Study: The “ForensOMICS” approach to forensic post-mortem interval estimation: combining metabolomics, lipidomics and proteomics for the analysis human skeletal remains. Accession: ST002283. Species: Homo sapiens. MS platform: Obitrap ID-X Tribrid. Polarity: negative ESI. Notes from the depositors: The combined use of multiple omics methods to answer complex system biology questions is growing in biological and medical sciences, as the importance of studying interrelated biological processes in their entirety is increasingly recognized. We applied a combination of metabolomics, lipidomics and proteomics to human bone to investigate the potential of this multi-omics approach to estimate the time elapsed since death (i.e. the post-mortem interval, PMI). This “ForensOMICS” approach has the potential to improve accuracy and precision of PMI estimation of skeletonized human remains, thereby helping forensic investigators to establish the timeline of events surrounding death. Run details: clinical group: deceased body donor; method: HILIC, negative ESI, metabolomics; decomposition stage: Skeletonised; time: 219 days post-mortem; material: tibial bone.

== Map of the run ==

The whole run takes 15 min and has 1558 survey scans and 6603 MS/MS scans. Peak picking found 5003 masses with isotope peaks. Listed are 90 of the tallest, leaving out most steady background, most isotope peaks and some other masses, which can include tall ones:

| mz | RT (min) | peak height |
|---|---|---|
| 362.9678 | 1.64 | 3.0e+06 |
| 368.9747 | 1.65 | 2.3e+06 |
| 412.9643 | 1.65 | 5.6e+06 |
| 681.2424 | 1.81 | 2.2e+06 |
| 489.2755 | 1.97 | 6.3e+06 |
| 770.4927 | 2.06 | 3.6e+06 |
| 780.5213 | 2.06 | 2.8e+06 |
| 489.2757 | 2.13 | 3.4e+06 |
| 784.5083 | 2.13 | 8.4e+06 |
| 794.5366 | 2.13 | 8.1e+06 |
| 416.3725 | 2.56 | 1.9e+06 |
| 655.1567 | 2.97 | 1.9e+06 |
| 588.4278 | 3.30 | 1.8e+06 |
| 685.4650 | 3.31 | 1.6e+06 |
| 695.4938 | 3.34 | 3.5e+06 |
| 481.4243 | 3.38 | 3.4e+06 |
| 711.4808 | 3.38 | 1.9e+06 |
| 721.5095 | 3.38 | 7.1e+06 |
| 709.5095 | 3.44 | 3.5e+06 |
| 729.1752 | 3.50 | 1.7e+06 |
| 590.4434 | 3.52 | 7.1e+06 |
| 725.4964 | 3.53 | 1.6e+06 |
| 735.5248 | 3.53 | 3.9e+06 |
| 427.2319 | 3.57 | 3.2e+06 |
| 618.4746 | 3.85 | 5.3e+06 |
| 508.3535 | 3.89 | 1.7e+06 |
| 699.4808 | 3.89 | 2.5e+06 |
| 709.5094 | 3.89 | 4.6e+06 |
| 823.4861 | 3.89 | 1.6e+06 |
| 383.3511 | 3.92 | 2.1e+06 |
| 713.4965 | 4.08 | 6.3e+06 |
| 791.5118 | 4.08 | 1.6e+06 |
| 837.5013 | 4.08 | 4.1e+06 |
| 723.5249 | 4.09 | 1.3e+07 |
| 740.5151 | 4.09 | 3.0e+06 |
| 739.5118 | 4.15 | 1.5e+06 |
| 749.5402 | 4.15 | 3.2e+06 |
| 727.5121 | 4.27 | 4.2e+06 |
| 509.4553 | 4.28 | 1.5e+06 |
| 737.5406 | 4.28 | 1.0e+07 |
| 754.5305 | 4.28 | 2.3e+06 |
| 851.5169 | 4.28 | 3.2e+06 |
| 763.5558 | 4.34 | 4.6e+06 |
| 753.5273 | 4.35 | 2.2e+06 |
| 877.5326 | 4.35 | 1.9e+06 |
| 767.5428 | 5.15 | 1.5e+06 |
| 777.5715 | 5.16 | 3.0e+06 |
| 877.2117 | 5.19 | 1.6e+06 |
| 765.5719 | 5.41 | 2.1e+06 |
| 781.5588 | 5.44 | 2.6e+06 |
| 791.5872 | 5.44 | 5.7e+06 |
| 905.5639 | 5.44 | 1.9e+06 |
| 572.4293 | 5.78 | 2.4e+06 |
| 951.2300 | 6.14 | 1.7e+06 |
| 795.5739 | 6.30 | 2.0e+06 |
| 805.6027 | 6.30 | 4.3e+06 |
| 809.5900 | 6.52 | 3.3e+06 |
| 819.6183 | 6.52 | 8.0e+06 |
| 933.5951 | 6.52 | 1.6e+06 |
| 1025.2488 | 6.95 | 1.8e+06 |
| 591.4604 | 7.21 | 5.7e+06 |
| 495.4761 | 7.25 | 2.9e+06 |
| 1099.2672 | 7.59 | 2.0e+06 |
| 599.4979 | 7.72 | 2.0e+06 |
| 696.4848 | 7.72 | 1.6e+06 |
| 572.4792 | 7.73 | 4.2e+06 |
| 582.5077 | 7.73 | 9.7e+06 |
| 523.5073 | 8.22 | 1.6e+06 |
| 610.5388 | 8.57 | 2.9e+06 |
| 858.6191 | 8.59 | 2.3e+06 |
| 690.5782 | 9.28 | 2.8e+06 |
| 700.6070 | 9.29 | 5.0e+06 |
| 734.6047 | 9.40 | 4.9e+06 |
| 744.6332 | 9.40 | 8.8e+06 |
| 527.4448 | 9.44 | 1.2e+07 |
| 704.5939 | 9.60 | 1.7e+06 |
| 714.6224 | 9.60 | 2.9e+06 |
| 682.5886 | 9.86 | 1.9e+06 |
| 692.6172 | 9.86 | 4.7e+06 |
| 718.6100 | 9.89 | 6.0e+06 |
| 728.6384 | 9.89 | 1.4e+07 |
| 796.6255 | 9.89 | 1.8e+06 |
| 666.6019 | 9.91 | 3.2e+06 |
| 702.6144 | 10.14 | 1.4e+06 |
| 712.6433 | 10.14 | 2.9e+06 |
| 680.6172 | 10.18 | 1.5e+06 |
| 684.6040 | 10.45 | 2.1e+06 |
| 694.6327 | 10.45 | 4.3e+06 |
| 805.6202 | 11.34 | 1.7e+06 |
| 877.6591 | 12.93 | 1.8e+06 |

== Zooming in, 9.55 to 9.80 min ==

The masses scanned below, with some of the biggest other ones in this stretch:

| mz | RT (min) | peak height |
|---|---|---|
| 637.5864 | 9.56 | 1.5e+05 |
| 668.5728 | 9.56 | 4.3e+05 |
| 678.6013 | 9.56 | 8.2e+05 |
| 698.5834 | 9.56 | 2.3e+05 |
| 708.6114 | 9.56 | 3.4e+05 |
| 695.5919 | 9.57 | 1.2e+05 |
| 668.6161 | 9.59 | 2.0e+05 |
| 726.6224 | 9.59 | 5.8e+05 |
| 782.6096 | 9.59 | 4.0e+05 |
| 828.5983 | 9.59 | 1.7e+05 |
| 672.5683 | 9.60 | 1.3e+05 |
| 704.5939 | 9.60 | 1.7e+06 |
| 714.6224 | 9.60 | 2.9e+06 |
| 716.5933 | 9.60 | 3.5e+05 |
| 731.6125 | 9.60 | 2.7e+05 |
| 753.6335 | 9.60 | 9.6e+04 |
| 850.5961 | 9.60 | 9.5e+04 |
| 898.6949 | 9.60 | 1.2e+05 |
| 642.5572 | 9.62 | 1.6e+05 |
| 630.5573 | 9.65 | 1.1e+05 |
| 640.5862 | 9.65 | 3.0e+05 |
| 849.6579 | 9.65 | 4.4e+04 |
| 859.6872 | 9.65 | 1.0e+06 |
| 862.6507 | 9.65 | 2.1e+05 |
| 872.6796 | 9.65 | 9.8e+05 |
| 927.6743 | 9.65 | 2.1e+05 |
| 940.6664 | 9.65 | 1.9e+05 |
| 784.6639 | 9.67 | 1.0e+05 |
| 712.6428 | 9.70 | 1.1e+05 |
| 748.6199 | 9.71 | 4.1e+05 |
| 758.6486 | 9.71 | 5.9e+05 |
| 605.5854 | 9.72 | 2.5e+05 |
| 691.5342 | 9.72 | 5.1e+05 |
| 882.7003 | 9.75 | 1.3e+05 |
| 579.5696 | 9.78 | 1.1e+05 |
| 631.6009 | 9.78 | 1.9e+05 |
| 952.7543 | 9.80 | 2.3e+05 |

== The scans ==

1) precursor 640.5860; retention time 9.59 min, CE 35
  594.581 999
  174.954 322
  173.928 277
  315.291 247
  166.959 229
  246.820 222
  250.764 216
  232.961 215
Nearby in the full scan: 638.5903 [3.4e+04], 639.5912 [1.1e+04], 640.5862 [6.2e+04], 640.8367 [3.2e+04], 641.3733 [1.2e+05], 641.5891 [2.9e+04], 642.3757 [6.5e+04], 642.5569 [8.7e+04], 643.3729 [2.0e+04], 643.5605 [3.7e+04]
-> Best ion formula, uncertain: C39H78NO5-. Some main peaks are unassigned, so the spectrum may be mixed.

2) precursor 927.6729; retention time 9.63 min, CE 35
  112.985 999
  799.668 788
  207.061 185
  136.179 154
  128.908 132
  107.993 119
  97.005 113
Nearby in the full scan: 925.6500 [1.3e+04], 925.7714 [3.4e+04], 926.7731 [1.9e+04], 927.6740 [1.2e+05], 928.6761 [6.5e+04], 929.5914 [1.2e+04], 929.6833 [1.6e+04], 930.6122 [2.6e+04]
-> Best ion formula, uncertain: C49H97N2NaO10P-. Another ion of the same compound would help confirm this. Confidence 0.88.
Peaks:
  107.993: CH2NO5-
  112.985: C2H2NaO4-

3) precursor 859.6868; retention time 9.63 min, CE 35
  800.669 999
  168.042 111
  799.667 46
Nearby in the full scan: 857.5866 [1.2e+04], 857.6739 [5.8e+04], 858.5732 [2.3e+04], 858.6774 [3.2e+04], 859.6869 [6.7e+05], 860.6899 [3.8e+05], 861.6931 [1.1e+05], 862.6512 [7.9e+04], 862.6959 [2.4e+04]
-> Likely the lipid SM 42:1;O2 (C47H95N2O6P, [M+HCOO]-). Confidence 0.71.
Peaks:
  168.042: C4H11NO4P-
  799.667: C46H92N2O6P- (loss of C2H4O2)

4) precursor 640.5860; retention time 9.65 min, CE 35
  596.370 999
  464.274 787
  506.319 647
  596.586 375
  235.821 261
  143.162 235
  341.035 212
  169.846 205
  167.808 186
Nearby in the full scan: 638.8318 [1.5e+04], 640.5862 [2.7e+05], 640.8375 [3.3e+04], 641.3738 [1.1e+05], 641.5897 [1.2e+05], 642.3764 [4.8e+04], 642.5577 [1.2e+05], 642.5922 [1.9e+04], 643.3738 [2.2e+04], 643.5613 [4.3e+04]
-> Composition C39H78NO5-; not identified further. A better scan would help confirm this. Some main peaks are unassigned, so the spectrum may be mixed.

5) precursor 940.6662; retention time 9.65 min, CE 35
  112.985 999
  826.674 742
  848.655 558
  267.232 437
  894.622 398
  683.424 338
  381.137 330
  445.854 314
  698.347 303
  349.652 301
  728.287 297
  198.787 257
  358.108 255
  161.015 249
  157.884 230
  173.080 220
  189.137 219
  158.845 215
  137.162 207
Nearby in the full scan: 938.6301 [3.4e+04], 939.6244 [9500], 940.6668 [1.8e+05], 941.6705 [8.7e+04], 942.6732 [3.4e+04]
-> Composition C50H95NNaO13-; not identified further. Another ion of the same compound would help confirm this. Confidence 0.98.
Peaks:
  112.985: C2H2NaO4-
  267.232: C17H31O2-
  894.622: C48H89NNaO12- (loss of C2H6O)

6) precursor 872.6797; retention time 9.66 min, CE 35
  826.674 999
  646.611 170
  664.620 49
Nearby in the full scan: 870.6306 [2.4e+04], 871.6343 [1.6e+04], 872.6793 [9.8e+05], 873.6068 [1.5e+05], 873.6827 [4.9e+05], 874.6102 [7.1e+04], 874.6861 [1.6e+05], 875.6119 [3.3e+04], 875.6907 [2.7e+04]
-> Composition C49H94NO11-; not identified further. Confidence 1.00.
Peaks:
  646.611: C42H80NO3-
  664.620: C42H82NO4-
  826.674: C48H92NO9- (loss of CH2O2)

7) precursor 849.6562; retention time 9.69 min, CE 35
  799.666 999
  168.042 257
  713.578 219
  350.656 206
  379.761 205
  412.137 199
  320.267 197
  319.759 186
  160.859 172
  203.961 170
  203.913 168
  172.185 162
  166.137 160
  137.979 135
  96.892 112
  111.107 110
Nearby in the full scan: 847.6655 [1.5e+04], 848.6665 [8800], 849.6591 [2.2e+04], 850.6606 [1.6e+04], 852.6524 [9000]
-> Elutes with scan 3, and the two masses fit one molecule, C47H95N2O6P, as [M+HCOO]- there and [M+Cl]- here. The ion is then C47H95ClN2O6P-.

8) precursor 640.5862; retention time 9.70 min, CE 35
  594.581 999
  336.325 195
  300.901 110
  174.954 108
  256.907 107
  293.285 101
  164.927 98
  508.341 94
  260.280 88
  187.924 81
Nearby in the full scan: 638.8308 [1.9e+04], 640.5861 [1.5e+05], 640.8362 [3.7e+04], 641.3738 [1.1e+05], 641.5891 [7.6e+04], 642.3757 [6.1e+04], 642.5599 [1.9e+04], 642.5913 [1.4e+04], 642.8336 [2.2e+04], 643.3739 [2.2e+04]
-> Composition C39H78NO5-; not identified further. Confidence 0.99. Likely class: Sphingolipids.
Peaks:
  293.285: C20H37O-
  336.325: C22H42NO-
  594.581: C38H76NO3- (loss of CH2O2)

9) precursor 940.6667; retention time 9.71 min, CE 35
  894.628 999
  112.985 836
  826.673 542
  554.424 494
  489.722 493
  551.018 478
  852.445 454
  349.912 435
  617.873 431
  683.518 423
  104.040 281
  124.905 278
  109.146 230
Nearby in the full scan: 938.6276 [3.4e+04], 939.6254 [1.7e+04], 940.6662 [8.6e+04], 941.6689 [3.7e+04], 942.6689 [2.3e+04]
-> Comes out with scan 6, and the two masses fit one molecule, C48H93NO9, as [M+HCOO]- there and [M+HCOO+HCOONa]- here. The ion is then C50H95NNaO13-.
Peaks:
  112.985: C2H2NaO4-
  554.424: C28H60NO9-
  894.628: C48H89NNaO12- (loss of C2H6O)

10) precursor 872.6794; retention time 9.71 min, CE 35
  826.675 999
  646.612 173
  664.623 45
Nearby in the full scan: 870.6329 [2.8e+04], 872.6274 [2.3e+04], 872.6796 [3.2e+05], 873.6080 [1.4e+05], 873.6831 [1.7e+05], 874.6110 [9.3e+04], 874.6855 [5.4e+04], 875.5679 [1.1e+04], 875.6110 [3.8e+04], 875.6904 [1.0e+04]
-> Composition C49H94NO11-; not identified further. Confidence 1.00.
Peaks:
  646.612: C42H80NO3-
  664.623: C42H82NO4-
  826.675: C48H92NO9- (loss of CH2O2)

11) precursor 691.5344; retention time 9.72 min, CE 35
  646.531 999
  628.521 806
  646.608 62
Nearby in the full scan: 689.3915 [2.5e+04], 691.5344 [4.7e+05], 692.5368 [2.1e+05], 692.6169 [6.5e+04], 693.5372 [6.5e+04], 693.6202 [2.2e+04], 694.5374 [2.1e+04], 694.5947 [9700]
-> Tentative formulas, best first: C39H71N4O6- 0.08.

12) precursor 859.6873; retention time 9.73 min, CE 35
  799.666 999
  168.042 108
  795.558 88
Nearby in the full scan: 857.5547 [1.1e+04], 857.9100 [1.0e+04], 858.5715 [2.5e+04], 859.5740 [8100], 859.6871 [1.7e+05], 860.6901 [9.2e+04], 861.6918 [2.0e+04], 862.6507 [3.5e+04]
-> Level 3: SM 42:1;O2 | C47H95N2O6P | [M+HCOO]-. Only the total of carbons and double bonds is known.
Peaks:
  168.042: C4H11NO4P-
  799.666: C46H92N2O6P- (loss of C2H4O2)

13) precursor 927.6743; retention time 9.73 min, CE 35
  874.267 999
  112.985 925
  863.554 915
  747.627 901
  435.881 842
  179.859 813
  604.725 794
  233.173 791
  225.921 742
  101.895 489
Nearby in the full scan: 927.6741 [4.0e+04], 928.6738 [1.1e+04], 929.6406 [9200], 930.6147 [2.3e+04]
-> Appears at about the same time as scan 3, and together they fit one molecule, C47H95N2O6P, as [M+HCOO]- there and [M+HCOO+HCOONa]- here. That would make the ion C49H97N2NaO10P-.

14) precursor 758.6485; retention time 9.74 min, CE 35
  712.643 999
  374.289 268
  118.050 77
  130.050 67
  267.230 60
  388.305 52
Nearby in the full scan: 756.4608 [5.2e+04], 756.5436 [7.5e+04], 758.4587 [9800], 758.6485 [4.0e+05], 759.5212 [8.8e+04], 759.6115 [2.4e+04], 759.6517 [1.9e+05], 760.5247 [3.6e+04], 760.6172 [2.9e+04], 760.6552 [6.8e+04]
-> Best ion formula, uncertain: C44H88NO8-. Confidence 0.78. Likely class: Sphingolipids.
Peaks:
  118.050: C4H8NO3-
  130.050: C5H8NO3-
  267.230: C17H31O2-
  374.289: C20H40NO5-
  388.305: C21H42NO5-
  712.643: C43H86NO6- (loss of CH2O2)

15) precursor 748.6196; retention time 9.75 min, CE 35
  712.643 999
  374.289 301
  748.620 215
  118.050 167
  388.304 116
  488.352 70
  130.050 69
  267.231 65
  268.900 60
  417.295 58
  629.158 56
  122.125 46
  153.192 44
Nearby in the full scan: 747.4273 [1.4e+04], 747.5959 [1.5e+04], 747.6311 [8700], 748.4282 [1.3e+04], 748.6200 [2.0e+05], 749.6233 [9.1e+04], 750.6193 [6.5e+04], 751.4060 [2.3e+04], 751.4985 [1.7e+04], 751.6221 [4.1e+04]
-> Appears at about the same time as scan 14, and together they fit one molecule, C43H87NO6, as [M+HCOO]- there and [M+Cl]- here. A weak lead: Cer 43:0;O5, C43H87NO6, [M+Cl]-. Confidence 0.62.
Peaks:
  118.050: C4H8NO3-
  130.050: C5H8NO3-
  267.231: C17H31O2-
  374.289: C20H40NO5-
  388.304: C21H42NO5-
  712.643: C43H86NO6- (loss of HCl)
  748.620: precursor

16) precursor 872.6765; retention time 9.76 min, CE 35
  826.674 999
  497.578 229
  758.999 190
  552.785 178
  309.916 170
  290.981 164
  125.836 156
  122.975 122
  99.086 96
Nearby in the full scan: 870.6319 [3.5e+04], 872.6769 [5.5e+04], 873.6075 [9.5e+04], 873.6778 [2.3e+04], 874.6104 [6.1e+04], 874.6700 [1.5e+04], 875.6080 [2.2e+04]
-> Best ion formula, uncertain: C49H94NO11-. A better scan would help confirm this.

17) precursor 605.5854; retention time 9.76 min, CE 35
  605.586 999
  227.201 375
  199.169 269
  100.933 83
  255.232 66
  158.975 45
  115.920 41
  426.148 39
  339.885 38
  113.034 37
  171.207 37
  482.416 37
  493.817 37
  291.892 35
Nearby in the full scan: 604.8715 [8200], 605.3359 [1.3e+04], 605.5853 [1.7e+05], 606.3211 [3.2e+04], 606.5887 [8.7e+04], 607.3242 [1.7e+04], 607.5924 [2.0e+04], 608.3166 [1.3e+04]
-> Tentative formulas, best first: C40H77O3- 0.43.

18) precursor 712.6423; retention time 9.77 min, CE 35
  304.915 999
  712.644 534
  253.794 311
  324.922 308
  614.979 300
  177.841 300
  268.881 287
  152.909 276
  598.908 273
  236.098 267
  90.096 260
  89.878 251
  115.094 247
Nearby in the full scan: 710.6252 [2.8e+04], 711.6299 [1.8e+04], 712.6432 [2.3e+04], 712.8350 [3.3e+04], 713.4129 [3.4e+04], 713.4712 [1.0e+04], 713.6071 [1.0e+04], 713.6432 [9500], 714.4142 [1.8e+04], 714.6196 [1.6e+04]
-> Comes out with scan 15, and together they fit one molecule, C43H87NO6, as [M+Cl]- there and [M-H]- here. So this ion is probably C43H86NO6-.

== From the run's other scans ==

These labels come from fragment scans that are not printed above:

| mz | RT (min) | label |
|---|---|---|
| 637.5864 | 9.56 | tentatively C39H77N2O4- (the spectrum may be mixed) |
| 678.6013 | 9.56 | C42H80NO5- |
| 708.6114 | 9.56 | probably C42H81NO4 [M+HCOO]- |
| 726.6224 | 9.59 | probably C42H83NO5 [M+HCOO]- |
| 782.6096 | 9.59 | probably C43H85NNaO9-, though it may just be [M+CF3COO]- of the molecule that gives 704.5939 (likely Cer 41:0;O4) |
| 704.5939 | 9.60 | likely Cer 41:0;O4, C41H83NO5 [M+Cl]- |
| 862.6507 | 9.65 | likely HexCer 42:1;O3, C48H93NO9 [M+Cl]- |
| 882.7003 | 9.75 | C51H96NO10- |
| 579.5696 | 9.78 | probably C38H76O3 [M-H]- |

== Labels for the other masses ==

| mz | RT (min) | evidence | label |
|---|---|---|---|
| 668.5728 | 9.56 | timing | probably [M+Cl]- of the molecule that gives 678.6013 (C41H79NO3) |
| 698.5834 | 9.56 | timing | probably [M+Cl]- of the molecule that gives 708.6114 (C42H81NO4) |
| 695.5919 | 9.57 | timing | probably [M+NO3]- of the molecule that gives 678.6013 (C41H79NO3) |
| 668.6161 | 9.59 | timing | probably [M-H]- of the molecule that gives 704.5939 (likely Cer 41:0;O4) |
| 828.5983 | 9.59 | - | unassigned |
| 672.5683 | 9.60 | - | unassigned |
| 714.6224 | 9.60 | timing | probably [M+HCOO]- of the molecule that gives 704.5939 (likely Cer 41:0;O4) |
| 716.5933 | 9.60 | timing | probably [M+Cl]- of the molecule that gives 726.6224 (C42H83NO5) |
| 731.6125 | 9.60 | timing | probably [M+NO3]- of the molecule that gives 704.5939 (likely Cer 41:0;O4) |
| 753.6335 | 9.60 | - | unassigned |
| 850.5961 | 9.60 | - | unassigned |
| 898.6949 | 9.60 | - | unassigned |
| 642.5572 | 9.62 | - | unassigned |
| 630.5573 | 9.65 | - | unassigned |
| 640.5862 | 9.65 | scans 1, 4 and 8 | tentatively C39H78NO5- (the spectrum may be mixed) |
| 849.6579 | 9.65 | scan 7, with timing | probably [M+Cl]- of the molecule that gives 859.6872 (likely SM 42:1;O2) |
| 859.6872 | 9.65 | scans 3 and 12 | likely SM 42:1;O2, C47H95N2O6P [M+HCOO]- |
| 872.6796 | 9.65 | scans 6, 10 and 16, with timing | probably [M+HCOO]- of the molecule that gives 862.6507 (likely HexCer 42:1;O3) |
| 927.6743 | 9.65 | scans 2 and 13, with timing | probably [M+HCOO+HCOONa]- of the molecule that gives 859.6872 (likely SM 42:1;O2) |
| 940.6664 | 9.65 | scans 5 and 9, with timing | probably C50H95NNaO13-, though it may just be [M+CF3COO]- of the molecule that gives 862.6507 (likely HexCer 42:1;O3) |
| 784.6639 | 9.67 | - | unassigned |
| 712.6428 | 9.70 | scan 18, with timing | probably [M-H]- of the molecule that gives 748.6199 (tentatively Cer 43:0;O5) |
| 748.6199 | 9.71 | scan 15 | tentatively Cer 43:0;O5, C43H87NO6 [M+Cl]- |
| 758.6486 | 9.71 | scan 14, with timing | probably [M+HCOO]- of the molecule that gives 748.6199 (tentatively Cer 43:0;O5) |
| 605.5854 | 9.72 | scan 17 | unassigned |
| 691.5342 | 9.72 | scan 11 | unassigned |
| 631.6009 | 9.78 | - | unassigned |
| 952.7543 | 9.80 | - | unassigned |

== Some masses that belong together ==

- At 9.56 min, 2 masses probably come from one molecule, C42H81NO4: 708.6114 [M+HCOO]- and 698.5834 [M+Cl]-.
- At 9.56 min, 3 masses probably come from one molecule, C41H79NO3: 678.6013 [M+HCOO]-, 668.5728 [M+Cl]- and 695.5919 [M+NO3]-.
- At 9.59 min, 2 masses probably come from one molecule, C42H83NO5: 726.6224 [M+HCOO]- and 716.5933 [M+Cl]-.
- At 9.60 min, 4 masses probably come from one molecule, likely Cer 41:0;O4 (C41H83NO5): 704.5939 [M+Cl]-, 668.6161 [M-H]-, 714.6224 [M+HCOO]- and 731.6125 [M+NO3]-.
- At 9.65 min, 3 masses probably come from one molecule, likely SM 42:1;O2 (C47H95N2O6P): 859.6872 [M+HCOO]-, 849.6579 [M+Cl]- and 927.6743 [M+HCOO+HCOONa]-.
- At 9.65 min, 2 masses probably come from one molecule, likely HexCer 42:1;O3 (C48H93NO9): 862.6507 [M+Cl]- and 872.6796 [M+HCOO]-.
- At 9.71 min, 3 masses probably come from one molecule, tentatively Cer 43:0;O5 (C43H87NO6): 748.6199 [M+Cl]-, 712.6428 [M-H]- and 758.6486 [M+HCOO]-.